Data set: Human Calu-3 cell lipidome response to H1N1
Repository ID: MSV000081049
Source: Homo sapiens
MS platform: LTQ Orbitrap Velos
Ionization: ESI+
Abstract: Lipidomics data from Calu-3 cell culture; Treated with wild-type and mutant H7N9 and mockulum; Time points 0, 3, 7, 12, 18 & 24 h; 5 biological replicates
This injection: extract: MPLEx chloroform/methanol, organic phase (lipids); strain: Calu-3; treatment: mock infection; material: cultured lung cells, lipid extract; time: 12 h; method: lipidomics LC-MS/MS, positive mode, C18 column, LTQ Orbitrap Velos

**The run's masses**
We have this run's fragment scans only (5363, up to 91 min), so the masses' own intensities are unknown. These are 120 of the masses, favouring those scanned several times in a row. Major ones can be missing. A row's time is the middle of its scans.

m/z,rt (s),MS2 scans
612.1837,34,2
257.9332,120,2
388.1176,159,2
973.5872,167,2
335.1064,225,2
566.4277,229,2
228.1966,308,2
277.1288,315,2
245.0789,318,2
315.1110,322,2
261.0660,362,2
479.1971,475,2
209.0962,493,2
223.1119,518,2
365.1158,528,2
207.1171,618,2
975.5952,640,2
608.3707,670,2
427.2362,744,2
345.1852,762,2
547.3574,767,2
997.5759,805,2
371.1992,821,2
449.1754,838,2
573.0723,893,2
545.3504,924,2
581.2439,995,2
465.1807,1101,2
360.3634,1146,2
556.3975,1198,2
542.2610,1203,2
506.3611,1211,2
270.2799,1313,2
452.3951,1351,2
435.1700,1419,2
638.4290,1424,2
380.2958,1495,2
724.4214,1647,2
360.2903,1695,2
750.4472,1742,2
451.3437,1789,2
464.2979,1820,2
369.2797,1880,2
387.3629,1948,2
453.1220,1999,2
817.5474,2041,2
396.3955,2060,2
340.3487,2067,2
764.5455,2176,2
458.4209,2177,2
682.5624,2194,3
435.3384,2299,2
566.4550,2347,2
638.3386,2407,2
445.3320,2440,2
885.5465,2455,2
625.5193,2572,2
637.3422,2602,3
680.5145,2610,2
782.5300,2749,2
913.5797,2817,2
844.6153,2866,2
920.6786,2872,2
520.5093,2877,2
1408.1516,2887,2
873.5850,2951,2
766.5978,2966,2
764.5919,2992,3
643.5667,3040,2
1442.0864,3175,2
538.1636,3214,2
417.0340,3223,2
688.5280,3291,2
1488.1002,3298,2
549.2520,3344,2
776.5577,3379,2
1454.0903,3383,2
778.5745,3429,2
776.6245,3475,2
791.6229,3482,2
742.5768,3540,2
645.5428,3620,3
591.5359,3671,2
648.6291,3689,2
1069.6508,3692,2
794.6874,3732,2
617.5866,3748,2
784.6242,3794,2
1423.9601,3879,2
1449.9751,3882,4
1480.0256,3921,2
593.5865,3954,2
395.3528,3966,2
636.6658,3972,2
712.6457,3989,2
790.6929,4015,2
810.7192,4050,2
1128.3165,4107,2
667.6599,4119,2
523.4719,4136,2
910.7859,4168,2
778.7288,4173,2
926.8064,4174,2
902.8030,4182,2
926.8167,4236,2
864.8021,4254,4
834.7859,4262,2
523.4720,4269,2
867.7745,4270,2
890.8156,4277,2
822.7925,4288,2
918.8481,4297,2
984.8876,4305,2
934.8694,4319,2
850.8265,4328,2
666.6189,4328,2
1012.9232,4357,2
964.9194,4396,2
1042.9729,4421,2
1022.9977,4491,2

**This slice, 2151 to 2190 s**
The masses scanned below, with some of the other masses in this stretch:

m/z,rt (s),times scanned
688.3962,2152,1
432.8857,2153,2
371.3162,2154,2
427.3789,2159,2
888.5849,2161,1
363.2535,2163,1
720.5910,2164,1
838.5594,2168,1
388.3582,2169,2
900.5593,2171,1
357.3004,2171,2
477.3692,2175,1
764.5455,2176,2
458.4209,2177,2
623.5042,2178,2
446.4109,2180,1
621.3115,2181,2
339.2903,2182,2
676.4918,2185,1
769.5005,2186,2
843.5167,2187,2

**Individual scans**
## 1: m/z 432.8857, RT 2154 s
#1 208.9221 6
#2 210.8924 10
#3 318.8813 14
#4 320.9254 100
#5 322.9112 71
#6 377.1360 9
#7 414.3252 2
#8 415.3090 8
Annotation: Reads as inorganic or metal-containing ion. Estimated probability 0.80.

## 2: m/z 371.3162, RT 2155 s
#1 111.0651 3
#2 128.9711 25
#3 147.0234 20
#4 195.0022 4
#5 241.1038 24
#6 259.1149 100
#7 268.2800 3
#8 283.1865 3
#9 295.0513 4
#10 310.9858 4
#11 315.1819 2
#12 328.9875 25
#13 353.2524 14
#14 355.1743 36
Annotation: The ion is C22H43O4+. A better scan would help confirm this. Much of the strong signal is not assigned to this ion.

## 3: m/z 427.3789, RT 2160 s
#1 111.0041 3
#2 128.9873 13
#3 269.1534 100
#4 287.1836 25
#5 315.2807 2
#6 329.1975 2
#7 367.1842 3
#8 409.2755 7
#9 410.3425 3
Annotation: The ion is C26H51O4+. A better scan would help confirm this. Much of the strong signal is not assigned to this ion.

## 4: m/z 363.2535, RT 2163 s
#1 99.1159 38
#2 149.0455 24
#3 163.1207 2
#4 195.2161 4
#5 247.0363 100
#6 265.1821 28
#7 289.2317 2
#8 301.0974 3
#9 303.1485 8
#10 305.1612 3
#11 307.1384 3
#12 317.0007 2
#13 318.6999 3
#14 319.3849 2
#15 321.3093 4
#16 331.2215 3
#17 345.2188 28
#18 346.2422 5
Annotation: The ion is C22H35O4+. A better scan would help confirm this. Much of the strong signal is not assigned to this ion.

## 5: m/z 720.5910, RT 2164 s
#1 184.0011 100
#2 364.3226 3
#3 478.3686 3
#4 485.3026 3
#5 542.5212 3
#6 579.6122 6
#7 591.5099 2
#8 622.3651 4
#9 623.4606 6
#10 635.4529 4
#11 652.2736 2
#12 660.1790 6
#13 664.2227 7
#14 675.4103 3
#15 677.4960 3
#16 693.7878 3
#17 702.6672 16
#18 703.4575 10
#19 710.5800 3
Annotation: Ion formula probably C40H83NO7P+. Estimated probability 0.79. Likely class: Glycerophospholipids.
Peak assignments: m/z 184.0011 C3H7NO6P+

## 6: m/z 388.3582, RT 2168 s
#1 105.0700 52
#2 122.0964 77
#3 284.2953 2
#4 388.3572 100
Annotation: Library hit: CCCCCCCCCCCCCCCCCC(=O)NCCc1ccccc1; C26H45NO; [M+H]+. Chain, branch and double-bond positions are not determined.
Peak assignments: m/z 105.0700 C8H9+ | m/z 122.0964 C8H12N+ | m/z 284.2953 C18H38NO+ loss of C8H8 | m/z 388.3572 C26H46NO+ (precursor)

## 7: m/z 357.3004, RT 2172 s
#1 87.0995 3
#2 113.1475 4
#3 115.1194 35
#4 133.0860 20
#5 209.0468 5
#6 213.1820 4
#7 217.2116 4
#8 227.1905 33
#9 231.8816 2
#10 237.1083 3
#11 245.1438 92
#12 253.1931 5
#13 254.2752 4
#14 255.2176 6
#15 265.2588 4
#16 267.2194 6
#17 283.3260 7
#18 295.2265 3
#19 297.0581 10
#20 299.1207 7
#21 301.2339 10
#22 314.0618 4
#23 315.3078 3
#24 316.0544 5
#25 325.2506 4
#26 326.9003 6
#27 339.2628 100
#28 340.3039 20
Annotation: Ion formula probably C21H41O4+. A better scan would help confirm this. Much of the strong signal is not assigned to this ion.

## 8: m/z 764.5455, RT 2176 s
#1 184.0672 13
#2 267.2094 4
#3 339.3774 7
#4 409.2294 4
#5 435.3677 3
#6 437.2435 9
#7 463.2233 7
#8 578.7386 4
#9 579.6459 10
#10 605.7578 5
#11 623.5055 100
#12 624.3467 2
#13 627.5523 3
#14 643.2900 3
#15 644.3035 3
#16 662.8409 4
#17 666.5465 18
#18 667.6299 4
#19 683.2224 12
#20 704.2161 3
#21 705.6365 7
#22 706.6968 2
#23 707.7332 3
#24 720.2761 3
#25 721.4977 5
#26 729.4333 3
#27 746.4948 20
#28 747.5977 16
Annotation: Ion formula probably C40H79NO10P+. Estimated probability 0.64. Likely class: Glycerophospholipids.
Peak assignments: m/z 623.5055 C37H70NO4P+• | m/z 666.5465 C36H77NO7P+ loss of C4H2O3

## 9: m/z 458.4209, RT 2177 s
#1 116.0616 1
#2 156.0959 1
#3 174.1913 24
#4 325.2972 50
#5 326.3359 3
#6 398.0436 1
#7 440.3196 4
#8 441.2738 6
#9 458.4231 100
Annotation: Likely formula C27H55NO4 ([M+H]+, ion C27H56NO4+). A better scan would help confirm this. Estimated probability 0.88.

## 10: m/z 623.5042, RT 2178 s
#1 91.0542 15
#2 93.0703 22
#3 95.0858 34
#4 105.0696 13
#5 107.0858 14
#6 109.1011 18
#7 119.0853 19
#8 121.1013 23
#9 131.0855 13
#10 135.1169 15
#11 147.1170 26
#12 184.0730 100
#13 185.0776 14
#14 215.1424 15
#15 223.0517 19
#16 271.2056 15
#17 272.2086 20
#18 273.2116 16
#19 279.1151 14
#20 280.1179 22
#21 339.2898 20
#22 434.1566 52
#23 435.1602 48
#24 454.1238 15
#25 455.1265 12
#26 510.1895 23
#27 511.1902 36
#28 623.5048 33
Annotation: By mass alone: 147.1170 C11H15+, 135.1169 C10H15+, 131.0855 C10H11+, 121.1013 C9H13+, 119.0853 C9H11+, 109.1011 C8H13+, 107.0858 C8H11+, 105.0696 C8H9+, 95.0858 C7H11+, 93.0703 C7H9+, 91.0542 C7H7+. Commonly read as 91.0542 (benzyl or tropylium), though other structures fit. No confident formula. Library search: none.

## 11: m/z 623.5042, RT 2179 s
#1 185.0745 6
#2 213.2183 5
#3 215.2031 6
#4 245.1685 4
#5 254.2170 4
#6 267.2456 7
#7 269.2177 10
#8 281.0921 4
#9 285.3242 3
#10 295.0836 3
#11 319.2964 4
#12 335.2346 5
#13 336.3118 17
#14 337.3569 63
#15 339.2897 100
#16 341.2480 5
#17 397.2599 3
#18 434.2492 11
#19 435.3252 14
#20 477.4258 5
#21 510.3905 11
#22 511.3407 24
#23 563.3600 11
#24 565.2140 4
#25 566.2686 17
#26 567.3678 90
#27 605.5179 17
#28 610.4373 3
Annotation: Ion formula probably C41H67O4+.

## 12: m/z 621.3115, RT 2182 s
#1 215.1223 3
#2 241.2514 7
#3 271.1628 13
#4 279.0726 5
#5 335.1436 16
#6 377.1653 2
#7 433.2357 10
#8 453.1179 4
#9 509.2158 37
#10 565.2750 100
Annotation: The ion is C33H51O7P2+. A better scan would help confirm this. Much of the strong signal is not assigned to this ion.

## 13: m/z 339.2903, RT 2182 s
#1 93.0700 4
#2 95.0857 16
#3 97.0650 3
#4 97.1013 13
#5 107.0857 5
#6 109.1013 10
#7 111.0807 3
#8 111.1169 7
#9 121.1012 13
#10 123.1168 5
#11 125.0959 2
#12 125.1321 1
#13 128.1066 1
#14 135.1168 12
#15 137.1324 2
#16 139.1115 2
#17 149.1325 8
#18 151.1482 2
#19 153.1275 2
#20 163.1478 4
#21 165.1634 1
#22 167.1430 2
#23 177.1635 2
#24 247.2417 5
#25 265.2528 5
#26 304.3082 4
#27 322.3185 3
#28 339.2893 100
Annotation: The ion is C21H39O3+. Estimated probability 1.00.
Peak assignments: m/z 93.0700 C7H9+ | m/z 95.0857 C7H11+ | m/z 97.0650 C6H9O+ | m/z 97.1013 C7H13+ | m/z 107.0857 C8H11+ | m/z 109.1013 C8H13+ | m/z 111.0807 C7H11O+ | m/z 111.1169 C8H15+ | m/z 121.1012 C9H13+ | m/z 123.1168 C9H15+ | m/z 125.0959 C8H13O+ | m/z 125.1321 C9H17+ | m/z 135.1168 C10H15+ | m/z 137.1324 C10H17+ | m/z 139.1115 C9H15O+ | m/z 149.1325 C11H17+ loss of C10H22O3 | m/z 151.1482 C11H19+ loss of C10H20O3 | m/z 153.1275 C10H17O+ loss of C11H22O2 | m/z 163.1478 C12H19+ loss of C9H20O3 | m/z 165.1634 C12H21+ loss of C9H18O3 | m/z 167.1430 C11H19O+ loss of C10H20O2 | m/z 177.1635 C13H21+ loss of C8H18O3 | m/z 247.2417 C18H31+ loss of C3H8O3 | m/z 265.2528 C18H33O+ loss of C3H6O2 | m/z 339.2893 C21H39O3+ (precursor)

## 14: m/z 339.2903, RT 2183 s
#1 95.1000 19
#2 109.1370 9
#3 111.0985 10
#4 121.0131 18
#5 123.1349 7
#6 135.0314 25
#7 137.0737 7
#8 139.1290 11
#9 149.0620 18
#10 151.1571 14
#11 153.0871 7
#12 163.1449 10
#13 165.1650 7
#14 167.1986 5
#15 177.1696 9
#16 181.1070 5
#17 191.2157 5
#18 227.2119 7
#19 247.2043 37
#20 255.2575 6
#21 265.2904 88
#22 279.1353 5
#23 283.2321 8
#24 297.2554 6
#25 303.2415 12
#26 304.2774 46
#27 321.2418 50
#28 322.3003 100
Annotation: The ion is C21H39O3+. A better scan would help confirm this.

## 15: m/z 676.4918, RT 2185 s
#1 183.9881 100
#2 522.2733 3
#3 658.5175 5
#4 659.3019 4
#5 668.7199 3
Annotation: Ion formula probably C36H71NO8P+.

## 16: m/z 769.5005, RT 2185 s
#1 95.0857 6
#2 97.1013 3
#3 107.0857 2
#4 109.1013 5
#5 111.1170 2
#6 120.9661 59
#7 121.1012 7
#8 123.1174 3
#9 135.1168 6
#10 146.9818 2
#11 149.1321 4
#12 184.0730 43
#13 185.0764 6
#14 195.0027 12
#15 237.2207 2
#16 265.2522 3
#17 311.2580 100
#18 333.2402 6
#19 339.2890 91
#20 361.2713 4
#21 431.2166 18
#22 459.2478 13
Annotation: By mass alone: 135.1168 C10H15+, 121.1012 C9H13+, 95.0857 C7H11+. No confident formula. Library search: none.

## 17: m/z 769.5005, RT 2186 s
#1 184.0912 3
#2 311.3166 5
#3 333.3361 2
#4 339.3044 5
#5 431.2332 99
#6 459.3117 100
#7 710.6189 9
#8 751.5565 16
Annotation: Ion formula probably C40H75NaO10P+. A better scan would help confirm this. Much of the strong signal is not assigned to this ion.

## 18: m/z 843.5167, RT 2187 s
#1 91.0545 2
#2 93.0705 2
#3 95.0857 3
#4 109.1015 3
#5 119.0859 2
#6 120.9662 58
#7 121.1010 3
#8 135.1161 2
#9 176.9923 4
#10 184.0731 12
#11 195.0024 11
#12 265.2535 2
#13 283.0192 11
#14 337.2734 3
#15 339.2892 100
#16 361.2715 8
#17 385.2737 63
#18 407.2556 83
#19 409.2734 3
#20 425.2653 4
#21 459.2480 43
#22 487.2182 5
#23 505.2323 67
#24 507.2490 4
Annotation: Likely formula C46H77O10P ([M+Na]+, ion C46H77NaO10P+). Estimated probability 0.87.
Peak assignments: m/z 195.0024 C3H9NaO6P+ | m/z 283.0192 C6H13NaO9P+ | m/z 339.2892 C21H39O3+ | m/z 361.2715 C21H38NaO3+ | m/z 385.2737 C25H37O3+ | m/z 459.2480 C21H41NaO7P+ | m/z 505.2323 C25H39NaO7P+

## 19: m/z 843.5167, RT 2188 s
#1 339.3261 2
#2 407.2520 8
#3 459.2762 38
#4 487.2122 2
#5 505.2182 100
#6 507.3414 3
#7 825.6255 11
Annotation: Ion formula probably C46H77NaO10P+.
Peak assignments: m/z 459.2762 C27H39O6+

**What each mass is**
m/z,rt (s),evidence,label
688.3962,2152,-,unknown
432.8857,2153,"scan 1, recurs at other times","probably an inorganic or metal-containing ion (perhaps background, or a peak's tail)"
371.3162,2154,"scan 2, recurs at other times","probably C22H43O4+ (the spectrum may be mixed) (perhaps background, or a peak's tail)"
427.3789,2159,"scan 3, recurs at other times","probably C26H51O4+ (the spectrum may be mixed) (perhaps background, or a peak's tail)"
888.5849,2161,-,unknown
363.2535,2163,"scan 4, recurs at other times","probably C22H35O4+ (the spectrum may be mixed) (perhaps background, or a peak's tail)"
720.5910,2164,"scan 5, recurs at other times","tentatively C40H83NO7P+ (perhaps background, or a peak's tail)"
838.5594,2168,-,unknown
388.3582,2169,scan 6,"putatively CCCCCCCCCCCCCCCCCC(=O)NCCc1ccccc1 or an isomer, C26H45NO [M+H]+"
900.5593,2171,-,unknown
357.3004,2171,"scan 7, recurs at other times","tentatively C21H41O4+ (the spectrum may be mixed) (perhaps background, or a peak's tail)"
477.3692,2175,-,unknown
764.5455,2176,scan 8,tentatively C40H79NO10P+
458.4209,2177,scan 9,probably C27H55NO4 [M+H]+
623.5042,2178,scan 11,tentatively C41H67O4+
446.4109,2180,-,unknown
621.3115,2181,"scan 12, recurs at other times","probably C33H51O7P2+ (the spectrum may be mixed) (perhaps background, or a peak's tail)"
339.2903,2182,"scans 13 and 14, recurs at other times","C21H39O3+ (perhaps background, or a peak's tail)"
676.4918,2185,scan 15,tentatively C36H71NO8P+
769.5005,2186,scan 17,tentatively C40H75NaO10P+ (the spectrum may be mixed)
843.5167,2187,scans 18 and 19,probably C46H77O10P [M+Na]+